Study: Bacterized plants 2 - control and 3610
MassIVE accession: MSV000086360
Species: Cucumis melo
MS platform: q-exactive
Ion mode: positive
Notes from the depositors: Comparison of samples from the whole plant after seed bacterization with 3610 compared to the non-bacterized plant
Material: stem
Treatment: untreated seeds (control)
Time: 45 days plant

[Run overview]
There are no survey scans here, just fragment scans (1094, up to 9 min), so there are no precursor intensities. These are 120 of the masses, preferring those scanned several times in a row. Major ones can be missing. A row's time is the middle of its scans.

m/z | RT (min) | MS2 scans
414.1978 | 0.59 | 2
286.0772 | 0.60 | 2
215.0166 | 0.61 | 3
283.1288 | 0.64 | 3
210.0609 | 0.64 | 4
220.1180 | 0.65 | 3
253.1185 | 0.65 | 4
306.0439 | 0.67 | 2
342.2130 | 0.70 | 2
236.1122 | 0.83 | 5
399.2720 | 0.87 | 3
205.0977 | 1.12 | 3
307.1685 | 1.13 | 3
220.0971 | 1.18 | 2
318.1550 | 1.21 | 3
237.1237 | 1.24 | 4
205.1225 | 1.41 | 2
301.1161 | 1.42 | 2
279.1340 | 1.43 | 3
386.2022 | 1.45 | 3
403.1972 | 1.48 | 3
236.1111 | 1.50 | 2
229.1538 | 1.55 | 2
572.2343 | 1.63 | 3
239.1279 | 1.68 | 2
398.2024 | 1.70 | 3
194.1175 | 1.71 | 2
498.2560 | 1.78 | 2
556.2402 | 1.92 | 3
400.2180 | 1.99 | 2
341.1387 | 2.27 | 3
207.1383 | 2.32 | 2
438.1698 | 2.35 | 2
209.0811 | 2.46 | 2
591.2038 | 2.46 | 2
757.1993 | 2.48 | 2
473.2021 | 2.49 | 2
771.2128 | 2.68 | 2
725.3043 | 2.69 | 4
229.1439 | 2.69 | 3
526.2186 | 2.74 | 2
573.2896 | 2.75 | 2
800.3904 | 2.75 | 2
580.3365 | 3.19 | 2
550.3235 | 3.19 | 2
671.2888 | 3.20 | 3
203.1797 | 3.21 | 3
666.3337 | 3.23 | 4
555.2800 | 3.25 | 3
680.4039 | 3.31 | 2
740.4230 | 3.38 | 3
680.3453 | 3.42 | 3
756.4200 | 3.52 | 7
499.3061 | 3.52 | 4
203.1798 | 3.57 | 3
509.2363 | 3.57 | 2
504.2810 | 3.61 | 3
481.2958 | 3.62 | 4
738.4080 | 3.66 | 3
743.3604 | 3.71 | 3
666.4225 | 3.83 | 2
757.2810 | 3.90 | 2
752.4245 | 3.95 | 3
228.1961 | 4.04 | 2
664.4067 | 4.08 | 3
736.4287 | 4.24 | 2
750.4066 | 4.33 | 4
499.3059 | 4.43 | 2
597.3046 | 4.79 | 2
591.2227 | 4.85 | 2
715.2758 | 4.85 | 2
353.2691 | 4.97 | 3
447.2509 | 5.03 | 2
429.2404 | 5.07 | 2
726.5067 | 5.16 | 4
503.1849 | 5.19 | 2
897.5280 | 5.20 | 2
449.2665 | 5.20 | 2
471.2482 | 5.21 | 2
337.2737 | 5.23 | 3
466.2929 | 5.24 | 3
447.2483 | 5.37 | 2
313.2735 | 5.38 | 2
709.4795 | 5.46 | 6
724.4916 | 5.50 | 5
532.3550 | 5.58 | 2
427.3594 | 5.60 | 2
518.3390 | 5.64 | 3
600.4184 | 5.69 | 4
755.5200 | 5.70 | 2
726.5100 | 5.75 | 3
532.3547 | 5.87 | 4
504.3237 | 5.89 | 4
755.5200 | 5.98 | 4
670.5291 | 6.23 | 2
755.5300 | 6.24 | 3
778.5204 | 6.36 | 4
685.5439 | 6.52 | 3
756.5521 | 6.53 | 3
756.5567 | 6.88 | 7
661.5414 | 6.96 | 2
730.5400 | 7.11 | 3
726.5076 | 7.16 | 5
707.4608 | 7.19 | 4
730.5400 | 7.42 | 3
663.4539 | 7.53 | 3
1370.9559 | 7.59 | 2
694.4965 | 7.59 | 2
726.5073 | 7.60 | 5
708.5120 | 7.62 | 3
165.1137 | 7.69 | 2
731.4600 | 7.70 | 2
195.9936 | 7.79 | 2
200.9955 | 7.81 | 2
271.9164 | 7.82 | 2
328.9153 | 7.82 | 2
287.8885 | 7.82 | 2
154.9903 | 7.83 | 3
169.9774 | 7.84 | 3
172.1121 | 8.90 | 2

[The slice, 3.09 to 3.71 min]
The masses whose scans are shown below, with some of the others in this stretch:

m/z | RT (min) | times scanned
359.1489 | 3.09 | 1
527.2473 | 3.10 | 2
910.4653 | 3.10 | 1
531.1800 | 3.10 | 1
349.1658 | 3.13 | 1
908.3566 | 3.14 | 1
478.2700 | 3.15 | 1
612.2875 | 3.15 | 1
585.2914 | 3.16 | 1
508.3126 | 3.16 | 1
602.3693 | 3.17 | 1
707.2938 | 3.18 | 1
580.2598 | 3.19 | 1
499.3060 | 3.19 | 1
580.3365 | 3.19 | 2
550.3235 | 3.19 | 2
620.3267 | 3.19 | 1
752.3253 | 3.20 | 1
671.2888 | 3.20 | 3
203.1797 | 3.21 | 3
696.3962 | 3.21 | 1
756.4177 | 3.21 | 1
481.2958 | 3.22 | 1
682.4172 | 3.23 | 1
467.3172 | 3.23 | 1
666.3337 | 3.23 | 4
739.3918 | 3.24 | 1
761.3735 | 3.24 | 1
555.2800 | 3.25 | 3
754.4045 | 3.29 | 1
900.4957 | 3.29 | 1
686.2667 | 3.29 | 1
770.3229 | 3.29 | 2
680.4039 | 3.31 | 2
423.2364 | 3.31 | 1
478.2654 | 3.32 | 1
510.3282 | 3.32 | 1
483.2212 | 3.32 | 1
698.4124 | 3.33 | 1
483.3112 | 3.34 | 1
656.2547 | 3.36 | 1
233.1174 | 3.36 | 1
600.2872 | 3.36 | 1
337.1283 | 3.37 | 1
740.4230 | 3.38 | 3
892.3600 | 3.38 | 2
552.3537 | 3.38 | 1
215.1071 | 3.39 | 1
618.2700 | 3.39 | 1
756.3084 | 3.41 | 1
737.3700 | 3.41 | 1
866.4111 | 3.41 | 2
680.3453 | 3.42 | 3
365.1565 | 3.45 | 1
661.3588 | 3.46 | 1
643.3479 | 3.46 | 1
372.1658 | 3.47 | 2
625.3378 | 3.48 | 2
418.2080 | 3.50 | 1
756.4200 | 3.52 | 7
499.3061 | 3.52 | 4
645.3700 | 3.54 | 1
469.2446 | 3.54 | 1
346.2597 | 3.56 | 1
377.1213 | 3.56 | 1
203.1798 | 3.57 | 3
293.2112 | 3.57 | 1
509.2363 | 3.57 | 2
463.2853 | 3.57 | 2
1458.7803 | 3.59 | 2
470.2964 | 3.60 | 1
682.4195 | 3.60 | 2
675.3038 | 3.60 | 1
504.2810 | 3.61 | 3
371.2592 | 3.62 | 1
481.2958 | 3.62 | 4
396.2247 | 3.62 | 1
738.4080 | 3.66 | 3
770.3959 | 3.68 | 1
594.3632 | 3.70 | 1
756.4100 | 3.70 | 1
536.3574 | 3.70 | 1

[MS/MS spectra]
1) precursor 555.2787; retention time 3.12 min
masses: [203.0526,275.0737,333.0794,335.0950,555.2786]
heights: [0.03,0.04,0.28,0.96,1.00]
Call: Ion C26H44NaO11+, likely [M+Na]+ of C26H44O11; structure open. (p = 0.87).
Peak assignments: 555.2786 C26H44NaO11+ (precursor); 335.0950 C11H20NaO10+; 333.0794 C11H18NaO10+; 275.0737 C9H16NaO8+

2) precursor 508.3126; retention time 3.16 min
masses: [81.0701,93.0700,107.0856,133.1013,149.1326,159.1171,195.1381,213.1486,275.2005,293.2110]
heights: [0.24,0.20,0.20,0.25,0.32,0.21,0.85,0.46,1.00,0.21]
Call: Ion C24H46NO10+, likely [M+NH4]+ of C24H42O10; structure open. (p = 0.97). Class: Fatty Acyls.
Peak assignments: 275.2005 C18H27O2+; 213.1486 C12H21O3+; 195.1381 C12H19O2+; 159.1171 C12H15+; 149.1326 C11H17+; 133.1013 C10H13+; 107.0856 C8H11+; 93.0700 C7H9+; 81.0701 C6H9+

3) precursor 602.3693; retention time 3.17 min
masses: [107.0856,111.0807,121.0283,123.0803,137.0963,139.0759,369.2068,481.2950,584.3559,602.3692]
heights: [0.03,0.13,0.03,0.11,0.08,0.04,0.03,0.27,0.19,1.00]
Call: Ion formula C34H52NO8+; adduct and structure open. (p = 0.92).
Peak assignments: 602.3692 C34H52NO8+ (precursor); 584.3559 C34H50NO7+ (H2O lost); 481.2950 C30H41O5+; 369.2068 C23H29O4+; 139.0759 C8H11O2+; 137.0963 C9H13O+; 123.0803 C8H11O+; 121.0283 C7H5O2+; 111.0807 C7H11O+; 107.0856 C8H11+

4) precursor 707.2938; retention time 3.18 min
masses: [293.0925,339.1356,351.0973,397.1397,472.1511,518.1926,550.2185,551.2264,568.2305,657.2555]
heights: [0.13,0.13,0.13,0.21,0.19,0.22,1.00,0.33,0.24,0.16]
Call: Ion C36H43N4O11+, likely [M+H]+ of C36H42N4O11; structure open. (p = 0.76).
Peak assignments: 657.2555 C35H37N4O9+; 550.2185 C29H32N3O8+; 518.1926 C28H28N3O7+; 472.1511 C26H22N3O6+; 397.1397 C21H21N2O6+; 351.0973 C19H15N2O5+; 339.1356 C19H19N2O4+

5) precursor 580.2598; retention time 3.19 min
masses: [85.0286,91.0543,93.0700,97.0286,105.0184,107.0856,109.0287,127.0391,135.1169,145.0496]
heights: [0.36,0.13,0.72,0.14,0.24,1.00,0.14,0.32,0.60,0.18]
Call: Ion C25H42NO14+, likely [M+NH4]+ of C25H38O14; structure open. (p = 0.83).
Peak assignments: 145.0496 C6H9O4+; 135.1169 C10H15+; 127.0391 C6H7O3+; 109.0287 C6H5O2+; 107.0856 C8H11+; 105.0184 C3H5O4+; 97.0286 C5H5O2+; 93.0700 C7H9+; 91.0543 C7H7+; 85.0286 C4H5O2+

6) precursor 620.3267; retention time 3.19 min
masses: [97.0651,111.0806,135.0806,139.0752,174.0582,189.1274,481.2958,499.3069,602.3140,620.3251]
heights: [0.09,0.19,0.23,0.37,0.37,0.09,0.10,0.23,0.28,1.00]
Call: Precursor loses H2O to 602.3140. Low-mass fragments fit 135.0806 C9H11O+, 111.0806 C7H11O+, 97.0651 C6H9O+.

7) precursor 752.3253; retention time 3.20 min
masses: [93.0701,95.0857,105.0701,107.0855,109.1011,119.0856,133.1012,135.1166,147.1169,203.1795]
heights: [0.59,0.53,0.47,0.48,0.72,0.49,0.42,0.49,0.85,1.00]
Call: Low-mass fragments fit 147.1169 C11H15+, 135.1166 C10H15+, 133.1012 C10H13+, 119.0856 C9H11+, 109.1011 C8H13+, 107.0855 C8H11+, 105.0701 C8H9+, 95.0857 C7H11+, 93.0701 C7H9+.

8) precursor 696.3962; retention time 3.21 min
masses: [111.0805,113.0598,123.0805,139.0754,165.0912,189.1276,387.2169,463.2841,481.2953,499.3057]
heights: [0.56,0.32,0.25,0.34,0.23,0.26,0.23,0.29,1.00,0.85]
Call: Ion C36H58NO12+, likely [M+NH4]+ of C36H54O12; structure open. (p = 0.96). Class: Steroids and steroid derivatives.
Peak assignments: 499.3057 C30H43O6+; 387.2169 C23H31O5+; 189.1276 C13H17O+; 165.0912 C10H13O2+; 139.0754 C8H11O2+; 123.0805 C8H11O+; 113.0598 C6H9O2+; 111.0805 C7H11O+
Structure candidates for C36H54O12 [M+NH4]+, most likely first: 12% arvenin III, CC(C)(O)C=CC(=O)C(C)(O)C1C(O)CC2(C)C3CC=C4C(CC(OC5OC(CO)C(O)C(O)C5O)C(=O)C4(C)C)C3(C)C(=O)CC12C; 88% none of these

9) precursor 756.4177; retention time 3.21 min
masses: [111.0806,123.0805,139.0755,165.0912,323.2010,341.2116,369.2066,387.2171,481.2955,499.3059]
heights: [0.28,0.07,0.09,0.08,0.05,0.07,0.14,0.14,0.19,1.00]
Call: Ion C38H62NO14+, likely [M+NH4]+ of C38H58O14; structure open. (p = 0.72).
Peak assignments: 499.3059 C30H43O6+; 387.2171 C23H31O5+; 369.2066 C23H29O4+; 341.2116 C22H29O3+; 323.2010 C22H27O2+; 165.0912 C10H13O2+; 139.0755 C8H11O2+; 123.0805 C8H11O+; 111.0806 C7H11O+
Structure candidates for C38H58O14 [M+NH4]+, most likely first: 10% CC(=O)OC(C)(C)C=CC(=O)C(C)(O)C1C(O)CC2(C)C3C(O)C=C4C(CC(OC5OC(CO)C(O)C(O)C5O)C(O)C4(C)C)C3(C)C(=O)CC12C (in silico); 90% none of these

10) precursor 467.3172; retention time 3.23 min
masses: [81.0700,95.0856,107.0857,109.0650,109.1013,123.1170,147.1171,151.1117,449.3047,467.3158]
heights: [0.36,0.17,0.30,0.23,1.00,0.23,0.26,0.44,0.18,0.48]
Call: Ion formula C30H43O4+; adduct and structure open. Possibly formed in the source. (p = 0.97).
Peak assignments: 467.3158 C30H43O4+ (precursor); 449.3047 C30H41O3+ (H2O lost); 151.1117 C10H15O+; 147.1171 C11H15+; 123.1170 C9H15+; 109.1013 C8H13+; 109.0650 C7H9O+; 107.0857 C8H11+; 95.0856 C7H11+; 81.0700 C6H9+

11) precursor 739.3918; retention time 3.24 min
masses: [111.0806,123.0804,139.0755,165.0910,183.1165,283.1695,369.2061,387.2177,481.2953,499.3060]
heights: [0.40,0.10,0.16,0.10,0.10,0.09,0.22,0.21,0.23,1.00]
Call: Appears at about the same time as scan 9, and together they fit one molecule, C38H58O14, as [M+NH4]+ there and [M+H]+ here. So this ion is probably C38H59O14+.
Peak assignments: 499.3060 C30H43O6+; 481.2953 C30H41O5+; 387.2177 C23H31O5+; 369.2061 C23H29O4+; 283.1695 C19H23O2+; 183.1165 C14H15+; 165.0910 C10H13O2+; 139.0755 C8H11O2+; 123.0804 C8H11O+; 111.0806 C7H11O+
Structure candidates for C38H58O14 [M+H]+, most likely first: 15% CC(=O)OC(C)(C)C=CC(=O)C(C)(O)C1C(O)CC2(C)C3C(O)C=C4C(CC(OC5OC(CO)C(O)C(O)C5O)C(O)C4(C)C)C3(C)C(=O)CC12C (in silico); 85% none of these

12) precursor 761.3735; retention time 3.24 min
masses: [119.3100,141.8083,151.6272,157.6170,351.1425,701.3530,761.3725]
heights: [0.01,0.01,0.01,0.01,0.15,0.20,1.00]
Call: Appears at about the same time as scan 9, and together they fit one molecule, C38H58O14, as [M+NH4]+ there and [M+Na]+ here. That would make the ion C38H58NaO14+.

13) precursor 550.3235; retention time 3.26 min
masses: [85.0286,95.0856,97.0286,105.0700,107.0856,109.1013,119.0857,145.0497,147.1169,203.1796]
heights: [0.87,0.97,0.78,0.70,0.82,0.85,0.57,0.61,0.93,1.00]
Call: Comes out with scan 1, and together they fit one molecule, C26H44O11, as [M+Na]+ there and [M+NH4]+ here. So this ion is probably C26H48NO11+.
Peak assignments: 203.1796 C15H23+; 147.1169 C11H15+; 145.0497 C6H9O4+; 119.0857 C9H11+; 109.1013 C8H13+; 107.0856 C8H11+; 105.0700 C8H9+; 97.0286 C5H5O2+; 95.0856 C7H11+; 85.0286 C4H5O2+

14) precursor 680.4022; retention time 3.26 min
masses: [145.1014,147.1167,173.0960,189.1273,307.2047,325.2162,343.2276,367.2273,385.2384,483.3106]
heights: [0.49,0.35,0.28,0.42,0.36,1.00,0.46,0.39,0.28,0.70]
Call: Ion C36H58NO11+, likely [M+NH4]+ of C36H54O11; structure open. (p = 0.93).
Peak assignments: 483.3106 C30H43O5+; 385.2384 C24H33O4+; 367.2273 C24H31O3+; 343.2276 C22H31O3+; 325.2162 C22H29O2+; 307.2047 C22H27O+; 189.1273 C13H17O+; 173.0960 C12H13O+; 147.1167 C11H15+; 145.1014 C11H13+

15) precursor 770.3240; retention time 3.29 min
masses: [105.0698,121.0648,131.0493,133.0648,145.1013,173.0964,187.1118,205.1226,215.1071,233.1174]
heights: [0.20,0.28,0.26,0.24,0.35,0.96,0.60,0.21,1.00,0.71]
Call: Low-mass fragments fit 145.1013 C11H13+, 105.0698 C8H9+.

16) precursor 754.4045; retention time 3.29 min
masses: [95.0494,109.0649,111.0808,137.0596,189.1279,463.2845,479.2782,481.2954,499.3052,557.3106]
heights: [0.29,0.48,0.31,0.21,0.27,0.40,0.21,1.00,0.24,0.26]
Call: Ion C38H60NO14+, likely [M+NH4]+ of C38H56O14; structure open. (p = 0.86).
Peak assignments: 557.3106 C32H45O8+; 499.3052 C30H43O6+; 481.2954 C30H41O5+; 189.1279 C13H17O+; 137.0596 C8H9O2+; 111.0808 C7H11O+; 109.0649 C7H9O+; 95.0494 C6H7O+

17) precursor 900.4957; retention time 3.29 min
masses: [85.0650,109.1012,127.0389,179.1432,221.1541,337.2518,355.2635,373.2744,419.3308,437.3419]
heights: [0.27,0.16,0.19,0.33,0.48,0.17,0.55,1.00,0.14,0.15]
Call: Ion C45H74NO17+, likely [M+NH4]+ of C45H70O17; structure open. (p = 0.86).
Peak assignments: 437.3419 C30H45O2+; 419.3308 C30H43O+; 373.2744 C24H37O3+; 355.2635 C24H35O2+; 337.2518 C24H33O+; 221.1541 C14H21O2+; 179.1432 C12H19O+; 127.0389 C6H7O3+; 109.1012 C8H13+; 85.0650 C5H9O+

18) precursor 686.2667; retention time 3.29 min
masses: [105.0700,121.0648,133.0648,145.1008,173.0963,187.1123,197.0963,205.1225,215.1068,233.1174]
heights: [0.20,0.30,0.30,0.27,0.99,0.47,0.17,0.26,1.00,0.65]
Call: Ranked ion formulas (unconfirmed): C31H44NO16+, score 0.89. The first would be C31H40O16 as [M+NH4]+. Assuming C31H44NO16+: fragments: 233.1174 C14H17O3+, 215.1068 C14H15O2+, 205.1225 C13H17O2+, 197.0963 C14H13O+, 187.1123 C13H15O+, 173.0963 C12H13O+, 145.1008 C11H13+, 133.0648 C9H9O+, 121.0648 C8H9O+, 105.0700 C8H9+.

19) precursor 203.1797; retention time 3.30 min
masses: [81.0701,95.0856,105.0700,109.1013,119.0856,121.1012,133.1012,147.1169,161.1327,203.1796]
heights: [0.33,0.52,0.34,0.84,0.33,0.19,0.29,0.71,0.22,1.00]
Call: Ion formula C15H23+; adduct and structure open. (p = 1.00).
Peak assignments: 203.1796 C15H23+ (precursor); 161.1327 C12H17+ (C3H6 lost); 147.1169 C11H15+ (C4H8 lost); 133.1012 C10H13+ (C5H10 lost); 121.1012 C9H13+ (C6H10 lost); 119.0856 C9H11+ (C6H12 lost); 109.1013 C8H13+ (C7H10 lost); 105.0700 C8H9+ (C7H14 lost); 95.0856 C7H11+; 81.0701 C6H9+

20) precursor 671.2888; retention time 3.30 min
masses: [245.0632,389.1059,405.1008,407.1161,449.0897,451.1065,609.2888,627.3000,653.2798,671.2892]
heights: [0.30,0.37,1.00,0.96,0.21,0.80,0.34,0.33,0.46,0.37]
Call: Ion C30H48NaO15+, likely [M+Na]+ of C30H48O15; structure open. (p = 0.91).
Peak assignments: 671.2892 C30H48NaO15+ (precursor); 653.2798 C30H46NaO14+ (H2O lost); 627.3000 C29H48NaO13+ (CO2 lost); 609.2888 C29H46NaO12+ (CH2O3 lost); 449.0897 C15H22NaO14+; 407.1161 C14H24NaO12+; 245.0632 C8H14NaO7+

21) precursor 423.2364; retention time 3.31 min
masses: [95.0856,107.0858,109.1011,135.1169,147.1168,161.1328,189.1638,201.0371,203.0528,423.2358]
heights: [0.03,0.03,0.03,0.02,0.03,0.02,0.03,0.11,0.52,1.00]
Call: Ion C21H36NaO7+, likely [M+Na]+ of C21H36O7; structure open. (p = 0.89).
Peak assignments: 423.2358 C21H36NaO7+ (precursor); 203.0528 C6H12NaO6+; 201.0371 C6H10NaO6+; 189.1638 C14H21+; 161.1328 C12H17+; 147.1168 C11H15+; 135.1169 C10H15+; 109.1011 C8H13+; 107.0858 C8H11+; 95.0856 C7H11+

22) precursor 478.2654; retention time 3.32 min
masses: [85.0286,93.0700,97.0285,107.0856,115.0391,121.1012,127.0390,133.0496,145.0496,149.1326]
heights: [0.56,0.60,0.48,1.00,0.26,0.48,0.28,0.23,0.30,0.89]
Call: Level 3: related to the [M+NH4]+ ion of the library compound, CC1(C)C2CC=C(COC3OC(COC4OCC(O)(CO)C4O)C(O)C(O)C3O)C1C2, with +CH2 (+14.0157 Da). So [M+NH4]+ of C22H36O10. The link is tentative.
Peak assignments: 149.1326 C11H17+; 145.0496 C6H9O4+; 133.0496 C5H9O4+; 127.0390 C6H7O3+; 121.1012 C9H13+; 115.0391 C5H7O3+; 107.0856 C8H11+; 97.0285 C5H5O2+; 93.0700 C7H9+; 85.0286 C4H5O2+

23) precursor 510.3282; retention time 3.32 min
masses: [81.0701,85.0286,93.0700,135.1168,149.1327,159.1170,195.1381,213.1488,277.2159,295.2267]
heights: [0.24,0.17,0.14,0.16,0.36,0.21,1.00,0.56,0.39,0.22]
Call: Ion C24H48NO10+, likely [M+NH4]+ of C24H44O10; structure open. (p = 0.98). Class: Fatty Acyls.
Peak assignments: 277.2159 C18H29O2+; 213.1488 C12H21O3+; 195.1381 C12H19O2+; 159.1170 C12H15+; 149.1327 C11H17+; 135.1168 C10H15+; 93.0700 C7H9+; 85.0286 C4H5O2+; 81.0701 C6H9+

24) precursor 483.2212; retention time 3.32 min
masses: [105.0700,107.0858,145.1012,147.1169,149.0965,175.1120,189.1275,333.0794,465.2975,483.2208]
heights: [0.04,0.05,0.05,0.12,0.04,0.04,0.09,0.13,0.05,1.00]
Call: Appears at about the same time as scan 22, and together they fit one molecule, C22H36O10, as [M+NH4]+ there and [M+Na]+ here. So this ion is probably C22H36NaO10+.
Peak assignments: 483.2208 C22H36NaO10+ (precursor); 333.0794 C11H18NaO10+; 189.1275 C13H17O+; 175.1120 C12H15O+; 149.0965 C10H13O+; 147.1169 C11H15+; 145.1012 C11H13+; 107.0858 C8H11+; 105.0700 C8H9+

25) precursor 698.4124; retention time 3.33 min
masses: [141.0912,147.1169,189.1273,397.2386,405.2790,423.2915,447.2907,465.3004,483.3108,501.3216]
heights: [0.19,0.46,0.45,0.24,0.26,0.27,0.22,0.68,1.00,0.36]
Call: Ion formula C36H60NO12+; adduct and structure open. (p = 0.99).
Peak assignments: 501.3216 C30H45O6+; 189.1273 C13H17O+; 147.1169 C11H15+; 141.0912 C8H13O2+

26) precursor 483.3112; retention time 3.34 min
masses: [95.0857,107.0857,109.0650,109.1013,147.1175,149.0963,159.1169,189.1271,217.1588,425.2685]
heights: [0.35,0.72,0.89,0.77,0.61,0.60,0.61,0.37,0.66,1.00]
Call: Tentative composition C30H43O5+. (p = 0.87).
Peak assignments: 425.2685 C27H37O4+ (C3H6O lost); 217.1588 C15H21O+; 189.1271 C13H17O+; 159.1169 C12H15+; 149.0963 C10H13O+; 147.1175 C11H15+; 109.1013 C8H13+; 109.0650 C7H9O+; 107.0857 C8H11+; 95.0857 C7H11+

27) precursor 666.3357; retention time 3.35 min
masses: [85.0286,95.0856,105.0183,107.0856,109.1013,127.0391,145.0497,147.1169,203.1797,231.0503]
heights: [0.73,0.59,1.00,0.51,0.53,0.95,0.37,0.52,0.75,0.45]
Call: Elutes with scan 20, and the two masses fit one molecule, C30H48O15, as [M+Na]+ there and [M+NH4]+ here. That would make the ion C30H52NO15+.
Peak assignments: 231.0503 C9H11O7+; 203.1797 C15H23+; 147.1169 C11H15+; 145.0497 C6H9O4+; 127.0391 C6H7O3+; 109.1013 C8H13+; 107.0856 C8H11+; 105.0183 C3H5O4+; 95.0856 C7H11+; 85.0286 C4H5O2+

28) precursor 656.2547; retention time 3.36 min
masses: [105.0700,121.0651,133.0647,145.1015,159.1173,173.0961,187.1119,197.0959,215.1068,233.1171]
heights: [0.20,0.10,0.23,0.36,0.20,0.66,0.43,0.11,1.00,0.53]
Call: Ranked ion formulas (unconfirmed): C30H42NO15+, score 0.78. The first would be C30H38O15 as [M+NH4]+. Assuming C30H42NO15+: assigned ions: 233.1171 C14H17O3+, 215.1068 C14H15O2+, 197.0959 C14H13O+, 187.1119 C13H15O+, 173.0961 C12H13O+, 159.1173 C12H15+, 145.1015 C11H13+, 133.0647 C9H9O+, 121.0651 C8H9O+, 105.0700 C8H9+.

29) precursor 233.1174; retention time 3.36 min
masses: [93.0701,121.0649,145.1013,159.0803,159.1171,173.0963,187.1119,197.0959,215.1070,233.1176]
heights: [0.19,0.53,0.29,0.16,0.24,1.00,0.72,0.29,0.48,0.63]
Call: Ion formula C14H17O3+; adduct and structure open. (p = 1.00).
Peak assignments: 233.1176 C14H17O3+ (precursor); 215.1070 C14H15O2+ (H2O lost); 197.0959 C14H13O+ (2 H2O lost); 187.1119 C13H15O+ (CH2O2 lost); 173.0963 C12H13O+ (C2H4O2 lost); 159.1171 C12H15+ (C2H2O3 lost); 159.0803 C11H11O+ (C3H6O2 lost); 145.1013 C11H13+ (C3H4O3 lost); 121.0649 C8H9O+; 93.0701 C7H9+

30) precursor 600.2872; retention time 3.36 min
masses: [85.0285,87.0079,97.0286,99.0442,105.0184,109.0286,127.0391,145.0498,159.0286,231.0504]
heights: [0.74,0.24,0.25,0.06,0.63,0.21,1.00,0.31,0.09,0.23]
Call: Ion C25H46NO15+, likely [M+NH4]+ of C25H42O15; structure open. (p = 0.98).
Peak assignments: 231.0504 C9H11O7+; 159.0286 C6H7O5+; 145.0498 C6H9O4+; 127.0391 C6H7O3+; 109.0286 C6H5O2+; 105.0184 C3H5O4+; 99.0442 C5H7O2+; 97.0286 C5H5O2+; 87.0079 C3H3O3+; 85.0285 C4H5O2+

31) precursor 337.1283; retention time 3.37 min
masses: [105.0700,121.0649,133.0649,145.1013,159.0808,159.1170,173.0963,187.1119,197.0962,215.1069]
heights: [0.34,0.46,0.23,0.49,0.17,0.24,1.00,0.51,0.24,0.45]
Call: Ion formula C17H21O7+; adduct and structure open. (p = 1.00).
Peak assignments: 215.1069 C14H15O2+; 197.0962 C14H13O+; 187.1119 C13H15O+; 173.0963 C12H13O+; 159.1170 C12H15+; 159.0808 C11H11O+; 145.1013 C11H13+; 133.0649 C9H9O+; 121.0649 C8H9O+; 105.0700 C8H9+

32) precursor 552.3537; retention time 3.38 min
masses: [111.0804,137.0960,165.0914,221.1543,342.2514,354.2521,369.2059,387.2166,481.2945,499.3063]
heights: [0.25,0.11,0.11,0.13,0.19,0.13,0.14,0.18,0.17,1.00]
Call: Ion C30H50NO8+, likely [M+NH4]+ of C30H46O8; structure open. (p = 0.88).
Peak assignments: 499.3063 C30H43O6+ (2 H2O + NH3 lost); 481.2945 C30H41O5+; 221.1543 C14H21O2+; 165.0914 C10H13O2+; 137.0960 C9H13O+; 111.0804 C7H11O+

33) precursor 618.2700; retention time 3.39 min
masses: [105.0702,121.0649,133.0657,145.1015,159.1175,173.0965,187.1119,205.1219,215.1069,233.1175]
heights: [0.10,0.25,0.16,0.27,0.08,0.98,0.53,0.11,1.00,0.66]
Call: Low-mass fragments fit 159.1175 C12H15+, 145.1015 C11H13+, 121.0649 C8H9O+, 105.0702 C8H9+. Ranked ion formulas (unconfirmed): C35H40NO9+, score 0.44.

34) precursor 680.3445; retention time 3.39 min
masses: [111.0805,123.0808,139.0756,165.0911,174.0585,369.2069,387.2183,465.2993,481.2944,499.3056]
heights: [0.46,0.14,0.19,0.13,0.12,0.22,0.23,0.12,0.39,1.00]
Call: Low-mass fragments fit 123.0808 C8H11O+, 111.0805 C7H11O+. Ranked ion formulas (unconfirmed): C38H50NO10+, score 0.47.

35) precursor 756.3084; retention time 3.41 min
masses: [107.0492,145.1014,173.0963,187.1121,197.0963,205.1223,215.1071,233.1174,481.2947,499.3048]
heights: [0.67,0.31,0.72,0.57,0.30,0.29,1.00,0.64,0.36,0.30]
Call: Ranked ion formulas (unconfirmed): C35H50NO17+, score 0.80. The first would be C35H46O17 as [M+NH4]+. Assuming C35H50NO17+: assigned ions: 499.3048 C30H43O6+, 481.2947 C30H41O5+, 233.1174 C14H17O3+, 215.1071 C14H15O2+, 205.1223 C13H17O2+, 197.0963 C14H13O+, 187.1121 C13H15O+, 173.0963 C12H13O+, 145.1014 C11H13+, 107.0492 C7H7O+.

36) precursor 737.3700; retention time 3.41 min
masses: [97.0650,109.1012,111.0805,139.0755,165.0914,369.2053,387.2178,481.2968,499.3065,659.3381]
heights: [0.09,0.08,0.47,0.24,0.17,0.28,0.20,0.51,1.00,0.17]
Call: Low-mass fragments fit 111.0805 C7H11O+, 109.1012 C8H13+, 97.0650 C6H9O+. Ranked ion formulas (unconfirmed): C45H53O9+, score 0.38; C33H57N2O16+, score 0.12.

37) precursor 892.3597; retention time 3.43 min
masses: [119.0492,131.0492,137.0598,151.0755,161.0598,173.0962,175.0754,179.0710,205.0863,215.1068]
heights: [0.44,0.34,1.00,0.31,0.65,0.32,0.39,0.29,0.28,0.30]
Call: Tentative composition C43H58NO19+. A better scan would help confirm this. (p = 0.79).
Peak assignments: 215.1068 C14H15O2+; 205.0863 C12H13O3+; 179.0710 C10H11O3+; 175.0754 C11H11O2+; 173.0962 C12H13O+; 161.0598 C10H9O2+; 151.0755 C9H11O2+; 137.0598 C8H9O2+; 131.0492 C9H7O+; 119.0492 C8H7O+

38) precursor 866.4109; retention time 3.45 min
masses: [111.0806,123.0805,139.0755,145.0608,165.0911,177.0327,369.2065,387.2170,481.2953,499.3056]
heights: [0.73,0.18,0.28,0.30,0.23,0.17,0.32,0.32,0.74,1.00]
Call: Tentative composition C42H64N3O14S+. (p = 0.61).
Peak assignments: 165.0911 C10H13O2+; 145.0608 C5H9N2O3+; 139.0755 C8H11O2+; 123.0805 C8H11O+; 111.0806 C7H11O+
Structure candidates for C42H63N3O14S [M+H]+, most likely first: 15% CC(=O)OC(C)(C)C(CC(=O)C(C)(O)C1C(O)CC2(C)C3CC=C4C(CC(O)C(=O)C4(C)C)C3(C)C(=O)CC12C)SCC(NC(=O)CCC(N)C(=O)O)C(=O)NCC(=O)O (in silico); 85% none of these

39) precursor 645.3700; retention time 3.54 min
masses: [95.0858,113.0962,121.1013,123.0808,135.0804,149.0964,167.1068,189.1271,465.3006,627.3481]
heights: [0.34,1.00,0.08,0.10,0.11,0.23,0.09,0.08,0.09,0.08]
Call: Low-mass fragments fit 149.0964 C10H13O+, 123.0808 C8H11O+, 121.1013 C9H13+, 113.0962 C7H13O+, 95.0858 C7H11+.

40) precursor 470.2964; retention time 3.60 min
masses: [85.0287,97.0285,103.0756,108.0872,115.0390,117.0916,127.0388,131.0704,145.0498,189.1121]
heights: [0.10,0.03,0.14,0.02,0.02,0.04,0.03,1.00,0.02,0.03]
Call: Ion C21H44NO10+, likely [M+NH4]+ of C21H40O10; structure open. (p = 0.78). Class: Fatty Acyls. A better scan would help confirm this.
Peak assignments: 131.0704 C6H11O3+; 103.0756 C5H11O2+; 85.0287 C4H5O2+

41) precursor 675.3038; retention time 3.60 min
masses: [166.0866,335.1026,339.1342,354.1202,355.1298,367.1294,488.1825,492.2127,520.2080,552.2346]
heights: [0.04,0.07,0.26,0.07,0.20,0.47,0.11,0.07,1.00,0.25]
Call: Ion C36H43N4O9+, likely [M+H]+ of C36H42N4O9; structure open. (p = 0.86).
Peak assignments: 552.2346 C29H34N3O8+; 520.2080 C28H30N3O7+; 492.2127 C27H30N3O6+; 488.1825 C27H26N3O6+; 367.1294 C20H19N2O5+; 355.1298 C19H19N2O5+; 354.1202 C16H20NO8+; 339.1342 C19H19N2O4+; 335.1026 C19H15N2O4+

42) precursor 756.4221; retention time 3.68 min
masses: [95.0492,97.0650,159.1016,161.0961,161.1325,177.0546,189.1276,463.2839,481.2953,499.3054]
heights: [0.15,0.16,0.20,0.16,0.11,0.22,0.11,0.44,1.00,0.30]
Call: Ion C38H62NO14+, likely [M+NH4]+ of C38H58O14; structure open. (p = 0.73). Class: Steroids and steroid derivatives.
Peak assignments: 499.3054 C30H43O6+; 189.1276 C13H17O+; 177.0546 C10H9O3+; 161.1325 C12H17+; 161.0961 C11H13O+; 159.1016 C8H15O3+; 97.0650 C6H9O+; 95.0492 C6H7O+

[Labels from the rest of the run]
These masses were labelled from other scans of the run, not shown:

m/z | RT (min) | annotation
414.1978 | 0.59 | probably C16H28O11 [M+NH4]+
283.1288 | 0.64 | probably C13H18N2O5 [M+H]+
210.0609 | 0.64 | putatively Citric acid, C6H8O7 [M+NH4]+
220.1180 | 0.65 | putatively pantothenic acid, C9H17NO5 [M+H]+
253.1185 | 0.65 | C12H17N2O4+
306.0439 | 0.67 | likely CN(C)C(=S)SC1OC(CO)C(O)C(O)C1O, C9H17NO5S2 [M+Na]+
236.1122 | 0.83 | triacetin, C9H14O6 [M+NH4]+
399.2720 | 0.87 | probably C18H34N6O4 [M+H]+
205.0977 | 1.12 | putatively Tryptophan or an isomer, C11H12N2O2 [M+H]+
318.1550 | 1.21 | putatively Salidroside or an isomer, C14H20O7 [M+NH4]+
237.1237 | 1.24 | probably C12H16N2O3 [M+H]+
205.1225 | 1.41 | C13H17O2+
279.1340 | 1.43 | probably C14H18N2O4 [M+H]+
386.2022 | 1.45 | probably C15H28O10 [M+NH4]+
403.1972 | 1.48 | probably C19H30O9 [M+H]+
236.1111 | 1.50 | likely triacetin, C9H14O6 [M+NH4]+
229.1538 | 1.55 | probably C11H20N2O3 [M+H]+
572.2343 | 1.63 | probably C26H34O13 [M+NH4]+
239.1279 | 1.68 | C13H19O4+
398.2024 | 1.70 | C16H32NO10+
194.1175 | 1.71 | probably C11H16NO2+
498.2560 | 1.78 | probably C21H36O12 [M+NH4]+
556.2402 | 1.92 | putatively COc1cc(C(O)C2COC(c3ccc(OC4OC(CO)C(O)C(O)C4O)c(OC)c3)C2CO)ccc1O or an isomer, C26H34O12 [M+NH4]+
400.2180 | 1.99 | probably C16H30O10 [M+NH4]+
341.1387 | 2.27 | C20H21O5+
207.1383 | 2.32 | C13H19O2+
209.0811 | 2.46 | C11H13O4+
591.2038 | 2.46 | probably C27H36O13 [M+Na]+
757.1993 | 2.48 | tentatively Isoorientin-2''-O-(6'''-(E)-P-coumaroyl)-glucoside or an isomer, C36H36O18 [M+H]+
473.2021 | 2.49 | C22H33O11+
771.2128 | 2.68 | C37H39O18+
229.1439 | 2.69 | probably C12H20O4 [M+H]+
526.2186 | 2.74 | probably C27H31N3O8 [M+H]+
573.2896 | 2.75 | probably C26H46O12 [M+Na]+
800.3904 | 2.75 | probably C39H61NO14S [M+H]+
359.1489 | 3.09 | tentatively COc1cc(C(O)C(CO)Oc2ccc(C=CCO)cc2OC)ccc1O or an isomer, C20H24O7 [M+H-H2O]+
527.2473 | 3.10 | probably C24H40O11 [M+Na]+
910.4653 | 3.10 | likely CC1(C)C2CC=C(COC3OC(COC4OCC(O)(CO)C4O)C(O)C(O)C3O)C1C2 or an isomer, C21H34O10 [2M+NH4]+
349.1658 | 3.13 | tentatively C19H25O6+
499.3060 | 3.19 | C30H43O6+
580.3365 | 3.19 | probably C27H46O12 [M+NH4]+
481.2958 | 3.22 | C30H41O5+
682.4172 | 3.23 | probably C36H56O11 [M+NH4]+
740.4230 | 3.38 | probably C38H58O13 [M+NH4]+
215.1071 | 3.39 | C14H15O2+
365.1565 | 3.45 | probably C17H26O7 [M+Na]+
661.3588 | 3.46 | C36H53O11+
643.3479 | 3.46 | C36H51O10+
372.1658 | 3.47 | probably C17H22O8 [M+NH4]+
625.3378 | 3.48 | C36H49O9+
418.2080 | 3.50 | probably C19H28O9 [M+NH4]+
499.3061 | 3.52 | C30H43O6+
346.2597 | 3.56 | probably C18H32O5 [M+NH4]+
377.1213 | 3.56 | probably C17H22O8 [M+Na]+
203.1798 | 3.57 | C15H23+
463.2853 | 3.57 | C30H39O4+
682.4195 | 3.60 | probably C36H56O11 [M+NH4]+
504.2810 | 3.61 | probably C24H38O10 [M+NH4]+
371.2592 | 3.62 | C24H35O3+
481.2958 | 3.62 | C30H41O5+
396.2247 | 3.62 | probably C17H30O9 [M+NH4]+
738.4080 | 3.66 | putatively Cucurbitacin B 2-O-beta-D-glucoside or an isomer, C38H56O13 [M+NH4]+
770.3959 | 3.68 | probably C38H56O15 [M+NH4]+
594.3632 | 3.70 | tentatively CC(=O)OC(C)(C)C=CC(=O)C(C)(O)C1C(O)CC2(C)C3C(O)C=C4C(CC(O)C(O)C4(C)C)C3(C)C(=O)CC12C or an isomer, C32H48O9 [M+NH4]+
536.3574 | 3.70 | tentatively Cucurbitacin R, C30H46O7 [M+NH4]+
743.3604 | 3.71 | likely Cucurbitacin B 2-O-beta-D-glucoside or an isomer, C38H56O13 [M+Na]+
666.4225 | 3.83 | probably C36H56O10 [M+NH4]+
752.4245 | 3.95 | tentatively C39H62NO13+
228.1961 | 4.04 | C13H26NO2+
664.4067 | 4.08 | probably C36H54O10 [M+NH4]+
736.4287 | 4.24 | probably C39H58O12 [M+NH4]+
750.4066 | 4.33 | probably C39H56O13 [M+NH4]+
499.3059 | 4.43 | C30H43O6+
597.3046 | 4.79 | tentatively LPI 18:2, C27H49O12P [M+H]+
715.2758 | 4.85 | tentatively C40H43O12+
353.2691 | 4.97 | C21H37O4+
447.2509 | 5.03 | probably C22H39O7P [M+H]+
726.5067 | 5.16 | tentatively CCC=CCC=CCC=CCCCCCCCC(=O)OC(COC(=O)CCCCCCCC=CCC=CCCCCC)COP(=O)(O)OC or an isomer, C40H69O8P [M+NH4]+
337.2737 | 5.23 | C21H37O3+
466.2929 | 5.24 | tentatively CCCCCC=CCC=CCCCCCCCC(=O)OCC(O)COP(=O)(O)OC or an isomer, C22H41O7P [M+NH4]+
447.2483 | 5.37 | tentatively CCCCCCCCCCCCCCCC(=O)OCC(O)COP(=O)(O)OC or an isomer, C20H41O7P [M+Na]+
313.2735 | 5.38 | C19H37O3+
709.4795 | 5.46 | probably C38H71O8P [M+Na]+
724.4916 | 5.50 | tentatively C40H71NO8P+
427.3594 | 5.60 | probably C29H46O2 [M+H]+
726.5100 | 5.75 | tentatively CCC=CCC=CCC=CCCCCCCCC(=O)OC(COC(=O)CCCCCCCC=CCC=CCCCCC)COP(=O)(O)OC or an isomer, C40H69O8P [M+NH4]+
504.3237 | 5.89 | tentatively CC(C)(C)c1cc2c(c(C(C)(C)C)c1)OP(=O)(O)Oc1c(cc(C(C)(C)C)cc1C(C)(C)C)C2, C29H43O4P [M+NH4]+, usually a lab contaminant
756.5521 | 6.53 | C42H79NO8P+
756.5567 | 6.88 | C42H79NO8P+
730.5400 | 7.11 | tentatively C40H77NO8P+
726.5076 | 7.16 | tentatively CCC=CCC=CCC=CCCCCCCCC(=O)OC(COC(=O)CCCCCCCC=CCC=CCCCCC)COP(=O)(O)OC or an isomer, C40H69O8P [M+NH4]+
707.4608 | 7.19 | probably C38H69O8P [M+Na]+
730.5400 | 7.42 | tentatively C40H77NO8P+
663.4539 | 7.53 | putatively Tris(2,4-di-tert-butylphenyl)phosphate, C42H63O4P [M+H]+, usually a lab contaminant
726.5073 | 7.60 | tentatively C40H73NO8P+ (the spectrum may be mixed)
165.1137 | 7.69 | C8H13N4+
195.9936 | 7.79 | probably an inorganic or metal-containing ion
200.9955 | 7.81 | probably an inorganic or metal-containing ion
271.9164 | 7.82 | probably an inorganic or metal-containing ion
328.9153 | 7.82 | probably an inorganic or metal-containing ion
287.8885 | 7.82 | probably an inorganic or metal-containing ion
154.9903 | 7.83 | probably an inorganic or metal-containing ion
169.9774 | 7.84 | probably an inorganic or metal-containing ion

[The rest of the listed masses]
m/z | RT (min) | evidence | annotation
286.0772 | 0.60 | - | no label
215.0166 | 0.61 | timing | probably [M+Na]+ of the molecule that gives 210.0609 (putatively Citric acid)
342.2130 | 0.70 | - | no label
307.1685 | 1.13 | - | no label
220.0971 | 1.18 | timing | probably [M+H-NH3]+ of the molecule that gives 237.1237 (C12H16N2O3)
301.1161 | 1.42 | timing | probably [M+Na]+ of the molecule that gives 279.1340 (C14H18N2O4)
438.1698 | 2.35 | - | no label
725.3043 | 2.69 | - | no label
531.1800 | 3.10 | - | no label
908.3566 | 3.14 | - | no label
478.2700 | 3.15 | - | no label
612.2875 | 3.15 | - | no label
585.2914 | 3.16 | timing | probably [M+Na]+ of the molecule that gives 580.3365 (C27H46O12)
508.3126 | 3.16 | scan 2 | probably C24H42O10 [M+NH4]+
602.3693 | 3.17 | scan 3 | C34H52NO8+
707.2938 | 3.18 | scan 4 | probably C36H42N4O11 [M+H]+
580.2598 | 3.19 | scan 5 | probably C25H38O14 [M+NH4]+
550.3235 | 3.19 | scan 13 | probably C26H44O11 [M+NH4]+
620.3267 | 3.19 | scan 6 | no label
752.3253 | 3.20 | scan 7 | no label
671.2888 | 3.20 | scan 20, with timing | probably [M+Na]+ of the molecule that gives 666.3337 (C30H48O15)
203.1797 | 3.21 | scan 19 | C15H23+
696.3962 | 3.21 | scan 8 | probably C36H54O12 [M+NH4]+
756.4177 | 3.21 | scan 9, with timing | probably [M+NH4]+ of the molecule that gives 739.3918 (C38H58O14)
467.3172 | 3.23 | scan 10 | C30H43O4+
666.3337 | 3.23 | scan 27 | probably C30H48O15 [M+NH4]+
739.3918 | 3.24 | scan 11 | probably C38H58O14 [M+H]+
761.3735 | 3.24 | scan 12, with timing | probably [M+Na]+ of the molecule that gives 739.3918 (C38H58O14)
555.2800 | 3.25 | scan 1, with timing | probably [M+Na]+ of the molecule that gives 550.3235 (C26H44O11)
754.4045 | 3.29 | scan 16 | probably C38H56O14 [M+NH4]+
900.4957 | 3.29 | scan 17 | probably C45H70O17 [M+NH4]+
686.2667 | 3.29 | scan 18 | no label
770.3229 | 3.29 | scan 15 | no label
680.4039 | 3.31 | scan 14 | probably C36H54O11 [M+NH4]+
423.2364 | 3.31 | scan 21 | probably C21H36O7 [M+Na]+
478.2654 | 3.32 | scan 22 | probably C22H36O10 [M+NH4]+
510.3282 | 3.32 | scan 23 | probably C24H44O10 [M+NH4]+
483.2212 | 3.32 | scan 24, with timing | probably [M+Na]+ of the molecule that gives 478.2654 (C22H36O10)
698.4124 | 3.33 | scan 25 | C36H60NO12+
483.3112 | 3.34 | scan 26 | tentatively C30H43O5+
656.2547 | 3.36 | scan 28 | no label
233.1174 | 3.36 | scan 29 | C14H17O3+
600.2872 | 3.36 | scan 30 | probably C25H42O15 [M+NH4]+
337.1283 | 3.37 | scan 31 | C17H21O7+
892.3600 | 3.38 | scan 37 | tentatively C43H58NO19+
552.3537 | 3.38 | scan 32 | probably C30H46O8 [M+NH4]+
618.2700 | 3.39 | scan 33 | no label
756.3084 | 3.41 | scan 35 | no label
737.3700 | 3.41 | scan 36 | no label
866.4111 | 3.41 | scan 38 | tentatively C42H64N3O14S+
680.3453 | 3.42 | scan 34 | no label
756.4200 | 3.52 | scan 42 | probably C38H58O14 [M+NH4]+
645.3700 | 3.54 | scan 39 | no label
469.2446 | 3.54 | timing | probably [M+H-H2O]+ of the molecule that gives 504.2810 (C24H38O10)
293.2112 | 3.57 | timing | probably [M+H-2H2O]+ of the molecule that gives 346.2597 (C18H32O5)
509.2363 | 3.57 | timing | probably [M+Na]+ of the molecule that gives 504.2810 (C24H38O10)
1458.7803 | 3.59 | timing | probably [2M+NH4]+ of the molecule that gives 738.4080 (putatively Cucurbitacin B 2-O-beta-D-glucoside or an isomer)
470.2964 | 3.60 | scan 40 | probably C21H40O10 [M+NH4]+
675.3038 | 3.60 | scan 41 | probably C36H42N4O9 [M+H]+
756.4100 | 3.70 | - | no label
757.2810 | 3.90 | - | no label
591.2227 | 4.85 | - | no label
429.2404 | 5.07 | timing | probably [M+H-H2O]+ of the molecule that gives 447.2509 (C22H39O7P)
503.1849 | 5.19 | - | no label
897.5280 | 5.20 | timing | probably [2M+H]+ of the molecule that gives 466.2929 (tentatively CCCCCC=CCC=CCCCCCCCC(=O)OCC(O)COP(=O)(O)OC or an isomer)
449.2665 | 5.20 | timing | probably [M+H]+ of the molecule that gives 466.2929 (tentatively CCCCCC=CCC=CCCCCCCCC(=O)OCC(O)COP(=O)(O)OC or an isomer)
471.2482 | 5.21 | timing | probably [M+Na]+ of the molecule that gives 466.2929 (tentatively CCCCCC=CCC=CCCCCCCCC(=O)OCC(O)COP(=O)(O)OC or an isomer)
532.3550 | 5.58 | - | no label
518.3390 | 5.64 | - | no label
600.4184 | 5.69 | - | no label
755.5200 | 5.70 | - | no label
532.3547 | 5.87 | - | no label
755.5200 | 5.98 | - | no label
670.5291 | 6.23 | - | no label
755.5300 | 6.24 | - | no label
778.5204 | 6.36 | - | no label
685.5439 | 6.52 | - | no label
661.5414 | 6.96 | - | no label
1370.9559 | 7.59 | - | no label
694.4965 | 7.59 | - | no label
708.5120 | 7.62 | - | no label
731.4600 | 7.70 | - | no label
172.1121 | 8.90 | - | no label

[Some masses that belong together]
- At 0.64 min, 2 masses probably come from one molecule, putatively Citric acid (C6H8O7): 210.0609 [M+NH4]+ and 215.0166 [M+Na]+.
- At 1.24 min, 2 masses probably come from one molecule, C12H16N2O3: 237.1237 [M+H]+ and 220.0971 [M+H-NH3]+.
- At 1.43 min, 2 masses probably come from one molecule, C14H18N2O4: 279.1340 [M+H]+ and 301.1161 [M+Na]+.
- At 3.19 min, 2 masses probably come from one molecule, C27H46O12: 580.3365 [M+NH4]+ and 585.2914 [M+Na]+.
- At 3.19 min, 2 masses probably come from one molecule, C26H44O11: 550.3235 [M+NH4]+ and 555.2800 [M+Na]+.
- At 3.23 min, 2 masses probably come from one molecule, C30H48O15: 666.3337 [M+NH4]+ and 671.2888 [M+Na]+.
- At 3.24 min, 3 masses probably come from one molecule, C38H58O14: 739.3918 [M+H]+, 761.3735 [M+Na]+ and 756.4177 [M+NH4]+.
- At 3.32 min, 2 masses probably come from one molecule, C22H36O10: 478.2654 [M+NH4]+ and 483.2212 [M+Na]+.
- At 3.56 min, 2 masses probably come from one molecule, C18H32O5: 346.2597 [M+NH4]+ and 293.2112 [M+H-2H2O]+.
- At 3.61 min, 3 masses probably come from one molecule, C24H38O10: 504.2810 [M+NH4]+, 509.2363 [M+Na]+ and 469.2446 [M+H-H2O]+.
- At 3.66 min, 2 masses probably come from one molecule, putatively Cucurbitacin B 2-O-beta-D-glucoside or an isomer (C38H56O13): 738.4080 [M+NH4]+ and 1458.7803 [2M+NH4]+.
- At 5.03 min, 2 masses probably come from one molecule, C22H39O7P: 447.2509 [M+H]+ and 429.2404 [M+H-H2O]+.
- At 5.24 min, 4 masses probably come from one molecule, tentatively CCCCCC=CCC=CCCCCCCCC(=O)OCC(O)COP(=O)(O)OC or an isomer (C22H41O7P): 466.2929 [M+NH4]+, 449.2665 [M+H]+, 471.2482 [M+Na]+ and 897.5280 [2M+H]+.